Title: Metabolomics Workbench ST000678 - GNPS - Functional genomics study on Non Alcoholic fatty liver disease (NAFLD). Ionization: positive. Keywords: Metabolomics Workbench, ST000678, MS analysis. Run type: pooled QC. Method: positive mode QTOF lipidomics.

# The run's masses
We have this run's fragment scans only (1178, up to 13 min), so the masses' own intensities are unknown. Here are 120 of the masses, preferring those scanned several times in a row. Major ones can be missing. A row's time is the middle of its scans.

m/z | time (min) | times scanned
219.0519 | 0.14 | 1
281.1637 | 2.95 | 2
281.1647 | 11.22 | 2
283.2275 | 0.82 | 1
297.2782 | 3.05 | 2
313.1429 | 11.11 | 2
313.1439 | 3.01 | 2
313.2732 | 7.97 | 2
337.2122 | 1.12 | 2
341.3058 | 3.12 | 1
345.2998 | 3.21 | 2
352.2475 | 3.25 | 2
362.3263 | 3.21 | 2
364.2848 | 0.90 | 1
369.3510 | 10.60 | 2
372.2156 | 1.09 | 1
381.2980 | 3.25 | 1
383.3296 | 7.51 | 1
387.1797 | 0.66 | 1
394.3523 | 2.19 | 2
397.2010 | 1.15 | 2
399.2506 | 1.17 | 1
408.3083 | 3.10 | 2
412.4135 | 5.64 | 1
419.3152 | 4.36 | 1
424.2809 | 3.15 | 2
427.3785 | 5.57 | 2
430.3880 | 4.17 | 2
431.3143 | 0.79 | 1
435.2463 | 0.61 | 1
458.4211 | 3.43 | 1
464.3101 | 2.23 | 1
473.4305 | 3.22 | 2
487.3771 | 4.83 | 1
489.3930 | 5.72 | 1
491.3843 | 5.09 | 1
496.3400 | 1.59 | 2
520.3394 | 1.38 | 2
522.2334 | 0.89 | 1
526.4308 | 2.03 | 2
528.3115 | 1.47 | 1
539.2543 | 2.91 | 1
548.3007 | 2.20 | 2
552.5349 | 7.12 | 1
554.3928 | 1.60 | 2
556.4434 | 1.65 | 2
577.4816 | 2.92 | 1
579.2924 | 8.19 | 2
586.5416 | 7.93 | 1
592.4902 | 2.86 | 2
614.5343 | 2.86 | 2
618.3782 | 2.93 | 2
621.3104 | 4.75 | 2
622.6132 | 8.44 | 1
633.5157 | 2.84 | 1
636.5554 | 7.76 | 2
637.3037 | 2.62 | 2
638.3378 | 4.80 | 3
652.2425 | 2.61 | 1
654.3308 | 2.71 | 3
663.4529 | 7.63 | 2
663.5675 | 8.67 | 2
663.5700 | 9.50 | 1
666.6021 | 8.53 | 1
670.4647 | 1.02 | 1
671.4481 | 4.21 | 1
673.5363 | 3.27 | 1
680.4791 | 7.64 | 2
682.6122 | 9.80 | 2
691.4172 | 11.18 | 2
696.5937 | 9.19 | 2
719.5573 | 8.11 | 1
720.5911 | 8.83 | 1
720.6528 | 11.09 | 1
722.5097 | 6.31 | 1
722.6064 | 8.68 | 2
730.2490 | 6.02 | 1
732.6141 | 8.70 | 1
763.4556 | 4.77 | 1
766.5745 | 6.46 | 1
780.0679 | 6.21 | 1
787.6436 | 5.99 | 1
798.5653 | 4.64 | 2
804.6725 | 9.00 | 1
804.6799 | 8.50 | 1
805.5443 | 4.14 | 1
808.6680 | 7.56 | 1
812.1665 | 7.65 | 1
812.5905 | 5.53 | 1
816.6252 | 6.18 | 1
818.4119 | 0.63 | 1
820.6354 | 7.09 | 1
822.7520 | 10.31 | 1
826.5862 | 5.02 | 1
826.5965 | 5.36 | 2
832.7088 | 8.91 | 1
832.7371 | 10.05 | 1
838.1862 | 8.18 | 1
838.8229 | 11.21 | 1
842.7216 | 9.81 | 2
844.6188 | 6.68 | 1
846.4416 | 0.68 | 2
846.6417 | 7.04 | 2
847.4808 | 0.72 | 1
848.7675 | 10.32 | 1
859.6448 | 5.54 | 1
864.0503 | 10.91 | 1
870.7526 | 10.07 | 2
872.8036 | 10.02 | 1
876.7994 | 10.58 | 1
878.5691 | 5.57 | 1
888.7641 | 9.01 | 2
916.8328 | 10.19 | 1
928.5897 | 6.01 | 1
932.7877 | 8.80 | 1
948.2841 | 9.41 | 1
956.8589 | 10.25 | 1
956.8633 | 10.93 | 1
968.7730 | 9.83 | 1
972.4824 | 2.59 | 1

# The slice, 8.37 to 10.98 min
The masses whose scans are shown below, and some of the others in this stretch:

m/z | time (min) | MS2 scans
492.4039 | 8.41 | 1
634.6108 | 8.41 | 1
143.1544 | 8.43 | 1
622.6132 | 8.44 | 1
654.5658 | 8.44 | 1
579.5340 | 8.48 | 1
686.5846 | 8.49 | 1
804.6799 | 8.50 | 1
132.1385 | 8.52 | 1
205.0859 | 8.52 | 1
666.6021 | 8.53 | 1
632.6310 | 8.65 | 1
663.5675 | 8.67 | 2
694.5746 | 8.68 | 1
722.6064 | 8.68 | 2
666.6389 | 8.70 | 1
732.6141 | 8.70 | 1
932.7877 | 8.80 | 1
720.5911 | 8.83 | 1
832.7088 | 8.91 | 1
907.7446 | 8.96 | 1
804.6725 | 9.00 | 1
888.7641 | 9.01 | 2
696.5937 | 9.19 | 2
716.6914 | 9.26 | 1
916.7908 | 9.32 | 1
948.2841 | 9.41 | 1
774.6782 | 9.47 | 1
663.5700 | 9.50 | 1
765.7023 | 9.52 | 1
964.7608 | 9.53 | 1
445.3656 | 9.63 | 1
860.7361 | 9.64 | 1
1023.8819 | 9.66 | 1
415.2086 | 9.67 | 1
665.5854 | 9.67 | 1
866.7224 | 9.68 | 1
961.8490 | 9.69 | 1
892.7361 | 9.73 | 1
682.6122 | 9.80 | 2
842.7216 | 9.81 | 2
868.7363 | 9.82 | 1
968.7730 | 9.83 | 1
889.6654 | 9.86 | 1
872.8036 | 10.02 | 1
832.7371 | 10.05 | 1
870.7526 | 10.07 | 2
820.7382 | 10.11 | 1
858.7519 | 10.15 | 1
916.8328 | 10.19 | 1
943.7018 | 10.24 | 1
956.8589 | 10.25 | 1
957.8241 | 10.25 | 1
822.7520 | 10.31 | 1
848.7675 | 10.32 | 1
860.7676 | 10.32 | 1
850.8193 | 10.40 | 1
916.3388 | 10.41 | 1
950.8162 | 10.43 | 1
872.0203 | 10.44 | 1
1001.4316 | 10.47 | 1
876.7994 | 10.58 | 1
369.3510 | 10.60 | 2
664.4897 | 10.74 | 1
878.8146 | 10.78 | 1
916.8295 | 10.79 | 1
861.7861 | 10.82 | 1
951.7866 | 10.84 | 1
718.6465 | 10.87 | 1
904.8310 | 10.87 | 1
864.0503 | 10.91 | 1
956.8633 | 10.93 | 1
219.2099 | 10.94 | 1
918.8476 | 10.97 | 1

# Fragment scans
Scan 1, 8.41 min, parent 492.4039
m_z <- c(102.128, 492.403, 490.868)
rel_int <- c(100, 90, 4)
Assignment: Small ions: 102.128 C6H16N+. Ranked ion formulas (unconfirmed): C30H54NO4+, score 0.64. The first would be C30H53NO4 as [M+H]+. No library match.

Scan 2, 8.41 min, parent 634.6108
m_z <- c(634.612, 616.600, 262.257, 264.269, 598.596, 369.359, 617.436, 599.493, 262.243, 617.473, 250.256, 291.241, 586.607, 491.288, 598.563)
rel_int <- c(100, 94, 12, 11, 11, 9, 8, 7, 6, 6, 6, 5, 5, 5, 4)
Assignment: Likely formula C41H79NO3 ([M+H]+, ion C41H80NO3+). A better scan would help confirm this. Confidence 0.81.
Peak assignments: 634.612 = precursor; 616.600 = C41H78NO2+ loss of H2O; 264.269 = C18H34N+

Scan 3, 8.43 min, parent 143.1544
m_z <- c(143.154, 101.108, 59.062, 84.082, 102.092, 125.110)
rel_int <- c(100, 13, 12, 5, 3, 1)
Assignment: Likely formula C8H18N2 ([M+H]+, ion C8H19N2+).

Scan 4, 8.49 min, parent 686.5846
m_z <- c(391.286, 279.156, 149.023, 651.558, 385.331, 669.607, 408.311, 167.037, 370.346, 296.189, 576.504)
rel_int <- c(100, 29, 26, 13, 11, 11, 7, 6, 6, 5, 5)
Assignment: Probably Cer 42:2;O2, C42H81NO3, as [M+K]+. Another ion of the same compound would help confirm this. Confidence 0.90.
Peak assignments: 370.346 = C26H44N+

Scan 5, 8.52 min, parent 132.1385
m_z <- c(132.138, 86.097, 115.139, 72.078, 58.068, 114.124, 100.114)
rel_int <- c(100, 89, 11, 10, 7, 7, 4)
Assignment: Ion formula probably C7H18NO+. The call may need more than this one scan. Confidence 0.82.
Peak assignments: 132.138 = precursor; 86.097 = C5H12N+ loss of C2H6O

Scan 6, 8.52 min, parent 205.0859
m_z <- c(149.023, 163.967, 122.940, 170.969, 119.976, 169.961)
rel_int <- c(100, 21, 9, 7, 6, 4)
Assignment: Likely Monobutyl phthalate, CCCCOC(=O)c1ccccc1C(=O)O or a close isomer (C12H14O4, [M+H-H2O]+). Confidence 0.83. Likely class: Benzene and substituted derivatives.
Chance of each structure for C12H14O4 [M+H-H2O]+: 0.40 Monobutyl phthalate, CCCCOC(=O)c1ccccc1C(=O)O; 0.60 something else
Peak assignments: 149.023 = C8H5O3+ loss of C4H8

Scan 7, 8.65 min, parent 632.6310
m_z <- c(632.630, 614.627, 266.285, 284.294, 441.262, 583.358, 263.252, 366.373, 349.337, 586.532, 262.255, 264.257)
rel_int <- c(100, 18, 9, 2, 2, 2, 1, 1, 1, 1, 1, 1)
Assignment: Ranked ion formulas (unconfirmed): C42H82NO2+, score 0.62. If C42H82NO2+: peaks explained: 614.627 C42H80NO+, 366.373 C24H48NO+, 284.294 C18H38NO+, 266.285 C18H36N+. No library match.

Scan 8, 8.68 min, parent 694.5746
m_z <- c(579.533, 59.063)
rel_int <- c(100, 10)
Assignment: Reads as inorganic or metal-containing ion. Confidence 0.80.

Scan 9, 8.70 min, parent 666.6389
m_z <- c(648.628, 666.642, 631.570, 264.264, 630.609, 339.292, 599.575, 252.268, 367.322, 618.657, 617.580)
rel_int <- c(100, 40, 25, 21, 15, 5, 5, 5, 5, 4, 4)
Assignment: Tentatively the lipid Cer 42:1;O3 (C42H83NO4, [M+H]+). The call may need more than this one scan. Confidence 0.53.
Peak assignments: 666.642 = precursor; 648.628 = C42H82NO3+ loss of H2O; 599.575 = C41H75O2+; 367.322 = C23H43O3+; 252.268 = C17H34N+

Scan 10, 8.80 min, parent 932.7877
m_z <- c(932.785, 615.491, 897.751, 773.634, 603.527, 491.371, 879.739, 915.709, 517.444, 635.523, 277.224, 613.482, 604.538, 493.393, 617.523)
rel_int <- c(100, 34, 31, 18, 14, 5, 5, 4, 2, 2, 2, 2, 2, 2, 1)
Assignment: The ion is C57H106NO8+.

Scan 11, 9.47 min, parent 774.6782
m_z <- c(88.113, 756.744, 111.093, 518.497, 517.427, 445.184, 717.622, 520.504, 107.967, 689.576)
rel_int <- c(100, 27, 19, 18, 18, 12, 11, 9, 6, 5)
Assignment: Small ions: 111.093 C6H11N2+, 88.113 C5H14N+. Formula: undetermined. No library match.

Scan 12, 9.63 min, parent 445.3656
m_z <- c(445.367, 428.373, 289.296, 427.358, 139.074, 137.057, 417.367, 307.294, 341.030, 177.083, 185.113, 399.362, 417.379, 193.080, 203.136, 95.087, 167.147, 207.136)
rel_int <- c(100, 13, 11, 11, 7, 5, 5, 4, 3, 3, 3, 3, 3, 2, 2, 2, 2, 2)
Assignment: Ion formula probably C29H49O3+. The call may need more than this one scan.

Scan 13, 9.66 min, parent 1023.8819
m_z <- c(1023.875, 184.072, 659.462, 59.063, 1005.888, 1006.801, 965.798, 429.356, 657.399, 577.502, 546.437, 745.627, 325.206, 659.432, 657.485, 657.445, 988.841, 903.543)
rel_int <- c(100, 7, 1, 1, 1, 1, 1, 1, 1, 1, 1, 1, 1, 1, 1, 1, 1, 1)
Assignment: Ion formula probably C61H120N2O7P+.

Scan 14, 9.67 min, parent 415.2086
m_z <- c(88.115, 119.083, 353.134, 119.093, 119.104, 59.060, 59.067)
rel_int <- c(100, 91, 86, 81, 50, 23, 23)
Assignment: Ion formula probably C22H32NaO6+.

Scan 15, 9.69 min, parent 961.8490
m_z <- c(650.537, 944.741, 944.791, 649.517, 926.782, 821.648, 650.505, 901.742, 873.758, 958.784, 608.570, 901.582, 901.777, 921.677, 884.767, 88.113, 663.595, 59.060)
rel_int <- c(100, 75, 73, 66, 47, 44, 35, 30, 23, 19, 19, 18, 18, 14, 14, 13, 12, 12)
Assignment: Ion formula probably C59H113N2O7+. Another ion of the same compound would help confirm this.

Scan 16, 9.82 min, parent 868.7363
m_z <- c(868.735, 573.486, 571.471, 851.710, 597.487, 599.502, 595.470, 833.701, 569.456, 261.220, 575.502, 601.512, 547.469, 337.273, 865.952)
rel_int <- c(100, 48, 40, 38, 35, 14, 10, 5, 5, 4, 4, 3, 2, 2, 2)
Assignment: Lipid: TG 52:6 (C55H94O6, [M+NH4]+). Sum composition; the individual chains are not resolved.
Peak assignments: 868.735 = precursor; 851.710 = C55H95O6+ loss of NH3; 833.701 = C55H93O5+ loss of H2O + NH3; 599.502 = C39H67O4+; 597.487 = C39H65O4+; 595.470 = C39H63O4+; 575.502 = C37H67O4+; 573.486 = C37H65O4+; 571.471 = C37H63O4+; 569.456 = C37H61O4+; 547.469 = C35H63O4+; 337.273 = C21H37O3+; 261.220 = C18H29O+

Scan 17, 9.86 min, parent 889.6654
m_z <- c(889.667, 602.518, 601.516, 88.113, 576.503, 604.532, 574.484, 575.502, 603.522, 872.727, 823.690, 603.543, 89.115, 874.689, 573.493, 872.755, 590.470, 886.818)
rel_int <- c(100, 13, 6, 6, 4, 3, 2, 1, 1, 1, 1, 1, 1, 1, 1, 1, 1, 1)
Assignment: Comes out with scan 16, and together they fit one molecule, C55H94O6, as [M+NH4]+ there and [M+K]+ here. The ion is then C55H94KO6+.
Peak assignments: 889.667 = precursor; 604.532 = C41H73K+•; 602.518 = C41H71K+•; 601.516 = C39H69O4+; 576.503 = C39H69K+•; 575.502 = C37H67O4+; 574.484 = C39H67K+•

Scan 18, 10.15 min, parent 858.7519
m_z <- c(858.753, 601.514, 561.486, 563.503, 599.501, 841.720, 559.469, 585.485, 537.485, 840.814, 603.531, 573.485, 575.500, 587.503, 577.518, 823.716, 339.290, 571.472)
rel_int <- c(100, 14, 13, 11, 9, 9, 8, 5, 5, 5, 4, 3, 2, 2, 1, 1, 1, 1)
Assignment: The ion is C54H100NO6+. Confidence 1.00.
Peak assignments: 858.753 = precursor; 823.716 = C54H95O5+ loss of H2O + NH3; 603.531 = C39H71O4+; 599.501 = C39H67O4+; 587.503 = C38H67O4+; 585.485 = C38H65O4+; 577.518 = C37H69O4+; 575.500 = C37H67O4+; 573.485 = C37H65O4+; 571.472 = C37H63O4+; 563.503 = C36H67O4+; 561.486 = C36H65O4+; 559.469 = C36H63O4+; 537.485 = C34H65O4+; 339.290 = C21H39O3+

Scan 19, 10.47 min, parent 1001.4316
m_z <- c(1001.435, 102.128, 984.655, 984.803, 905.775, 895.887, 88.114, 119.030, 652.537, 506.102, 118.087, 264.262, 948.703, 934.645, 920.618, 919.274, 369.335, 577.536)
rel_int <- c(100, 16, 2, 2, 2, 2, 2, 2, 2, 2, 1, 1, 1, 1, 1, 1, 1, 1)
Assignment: Small ions: 118.087 C5H12NO2+, 102.128 C6H16N+. Formula: undetermined. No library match.

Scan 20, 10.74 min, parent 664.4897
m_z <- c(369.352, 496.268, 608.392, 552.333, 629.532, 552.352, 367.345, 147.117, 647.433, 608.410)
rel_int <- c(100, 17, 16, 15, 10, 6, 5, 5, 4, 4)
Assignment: Ranked ion formulas (unconfirmed): C35H71NO8P+, score 0.09. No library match.

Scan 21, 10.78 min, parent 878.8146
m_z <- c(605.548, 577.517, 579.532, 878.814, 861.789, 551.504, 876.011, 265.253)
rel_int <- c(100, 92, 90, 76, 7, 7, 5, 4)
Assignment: Lipid: TG 52:1 (C55H104O6, [M+NH4]+).
Peak assignments: 878.814 = precursor; 861.789 = C55H105O6+ loss of NH3; 605.548 = C39H73O4+; 579.532 = C37H71O4+; 577.517 = C37H69O4+; 551.504 = C35H67O4+; 265.253 = C18H33O+

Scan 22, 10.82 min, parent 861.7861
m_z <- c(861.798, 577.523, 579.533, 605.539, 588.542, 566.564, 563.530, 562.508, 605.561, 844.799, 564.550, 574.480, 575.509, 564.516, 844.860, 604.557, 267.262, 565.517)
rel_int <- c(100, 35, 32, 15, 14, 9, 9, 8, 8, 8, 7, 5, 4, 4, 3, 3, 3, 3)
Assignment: Appears at about the same time as scan 21, and the two masses fit one molecule, C55H104O6, as [M+NH4]+ there and [M+H]+ here. So this ion is probably C55H105O6+.

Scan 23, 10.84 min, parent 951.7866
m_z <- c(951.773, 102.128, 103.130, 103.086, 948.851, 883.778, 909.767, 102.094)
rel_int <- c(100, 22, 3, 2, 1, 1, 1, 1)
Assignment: Small ions: 103.086 C4H11N2O+, 102.128 C6H16N+. Formula: undetermined. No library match.

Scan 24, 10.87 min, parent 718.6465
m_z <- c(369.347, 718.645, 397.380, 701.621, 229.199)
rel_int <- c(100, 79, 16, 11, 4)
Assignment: Losses from the precursor: NH3 to 701.621. Ranked ion formulas (unconfirmed): C44H84N3O4+, score 0.16. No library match.

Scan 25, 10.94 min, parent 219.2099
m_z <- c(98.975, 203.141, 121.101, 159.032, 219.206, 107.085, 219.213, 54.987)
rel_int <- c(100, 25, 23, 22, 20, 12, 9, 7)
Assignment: Ion formula probably C16H27+. The call may need more than this one scan. Some main peaks are unassigned, so the spectrum may be mixed.

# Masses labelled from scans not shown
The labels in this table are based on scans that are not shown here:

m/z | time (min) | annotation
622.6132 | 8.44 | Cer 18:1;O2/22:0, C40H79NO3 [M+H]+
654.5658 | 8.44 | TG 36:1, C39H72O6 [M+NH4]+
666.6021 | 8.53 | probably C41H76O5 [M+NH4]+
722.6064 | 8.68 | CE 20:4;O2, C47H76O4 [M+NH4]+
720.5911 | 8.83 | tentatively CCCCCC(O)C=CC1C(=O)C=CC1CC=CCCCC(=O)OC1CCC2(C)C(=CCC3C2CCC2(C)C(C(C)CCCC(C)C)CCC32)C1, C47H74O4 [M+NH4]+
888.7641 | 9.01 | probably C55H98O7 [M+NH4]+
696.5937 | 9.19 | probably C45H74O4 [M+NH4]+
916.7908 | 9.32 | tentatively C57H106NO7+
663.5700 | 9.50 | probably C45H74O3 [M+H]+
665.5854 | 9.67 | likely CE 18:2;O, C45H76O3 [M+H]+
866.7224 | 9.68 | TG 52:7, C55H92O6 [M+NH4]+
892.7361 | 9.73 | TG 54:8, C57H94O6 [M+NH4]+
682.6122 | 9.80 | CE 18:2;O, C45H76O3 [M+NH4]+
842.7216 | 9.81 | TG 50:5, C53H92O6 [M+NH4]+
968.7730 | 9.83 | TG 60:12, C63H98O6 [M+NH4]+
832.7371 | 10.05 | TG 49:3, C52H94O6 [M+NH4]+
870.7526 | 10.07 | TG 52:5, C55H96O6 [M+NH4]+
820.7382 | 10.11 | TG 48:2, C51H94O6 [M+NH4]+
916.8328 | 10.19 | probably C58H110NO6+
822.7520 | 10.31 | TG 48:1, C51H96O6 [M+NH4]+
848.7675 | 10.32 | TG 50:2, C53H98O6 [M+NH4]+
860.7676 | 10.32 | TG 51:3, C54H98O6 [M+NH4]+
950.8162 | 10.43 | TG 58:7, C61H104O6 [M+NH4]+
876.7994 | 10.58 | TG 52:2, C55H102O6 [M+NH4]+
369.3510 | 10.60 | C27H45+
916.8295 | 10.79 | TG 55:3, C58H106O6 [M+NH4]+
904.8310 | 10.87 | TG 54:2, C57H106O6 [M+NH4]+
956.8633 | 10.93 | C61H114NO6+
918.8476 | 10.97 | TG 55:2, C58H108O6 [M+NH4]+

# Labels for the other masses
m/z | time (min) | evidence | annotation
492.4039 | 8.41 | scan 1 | unknown
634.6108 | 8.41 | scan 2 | probably C41H79NO3 [M+H]+
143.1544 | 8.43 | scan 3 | probably C8H18N2 [M+H]+
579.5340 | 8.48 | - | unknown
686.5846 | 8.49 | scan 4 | likely Cer 42:2;O2, C42H81NO3 [M+K]+
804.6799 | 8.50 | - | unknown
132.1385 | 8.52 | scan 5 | tentatively C7H18NO+
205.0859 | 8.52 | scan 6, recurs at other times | likely Monobutyl phthalate or an isomer, C12H14O4 [M+H-H2O]+, usually a lab contaminant (perhaps background, or a peak's tail)
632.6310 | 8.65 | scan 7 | unknown
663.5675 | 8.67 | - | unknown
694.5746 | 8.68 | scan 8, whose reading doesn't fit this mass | unknown
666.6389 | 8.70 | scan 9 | tentatively Cer 42:1;O3, C42H83NO4 [M+H]+
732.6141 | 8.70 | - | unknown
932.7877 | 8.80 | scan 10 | probably C57H106NO8+
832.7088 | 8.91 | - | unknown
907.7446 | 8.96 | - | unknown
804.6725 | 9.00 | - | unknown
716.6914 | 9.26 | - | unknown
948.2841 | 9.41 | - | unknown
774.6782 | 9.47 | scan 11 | unknown
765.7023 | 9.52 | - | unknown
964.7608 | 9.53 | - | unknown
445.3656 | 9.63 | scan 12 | tentatively C29H49O3+
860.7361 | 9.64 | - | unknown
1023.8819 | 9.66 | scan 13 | tentatively C61H120N2O7P+
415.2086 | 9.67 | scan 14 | tentatively C22H32NaO6+
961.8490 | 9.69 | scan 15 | tentatively C59H113N2O7+
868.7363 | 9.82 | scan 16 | TG 52:6, C55H94O6 [M+NH4]+
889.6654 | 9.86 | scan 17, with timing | probably [M+K]+ of the molecule that gives 868.7363 (TG 52:6)
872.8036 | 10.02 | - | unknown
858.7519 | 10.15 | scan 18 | C54H100NO6+
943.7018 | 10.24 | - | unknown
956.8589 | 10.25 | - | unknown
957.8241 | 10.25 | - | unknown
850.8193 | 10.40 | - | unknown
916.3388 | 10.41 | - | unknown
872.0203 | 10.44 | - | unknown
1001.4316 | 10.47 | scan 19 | unknown
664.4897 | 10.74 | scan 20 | unknown
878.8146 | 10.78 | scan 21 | TG 52:1, C55H104O6 [M+NH4]+
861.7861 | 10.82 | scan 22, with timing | probably [M+H]+ of the molecule that gives 878.8146 (TG 52:1)
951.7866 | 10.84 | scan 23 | unknown
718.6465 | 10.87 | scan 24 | unknown
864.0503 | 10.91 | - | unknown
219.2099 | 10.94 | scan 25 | tentatively C16H27+ (the spectrum may be mixed)

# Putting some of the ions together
- At 9.82 min, 2 masses probably come from one molecule, TG 52:6 (C55H94O6): 868.7363 [M+NH4]+ and 889.6654 [M+K]+.
- At 10.78 min, 2 masses probably come from one molecule, TG 52:1 (C55H104O6): 878.8146 [M+NH4]+ and 861.7861 [M+H]+.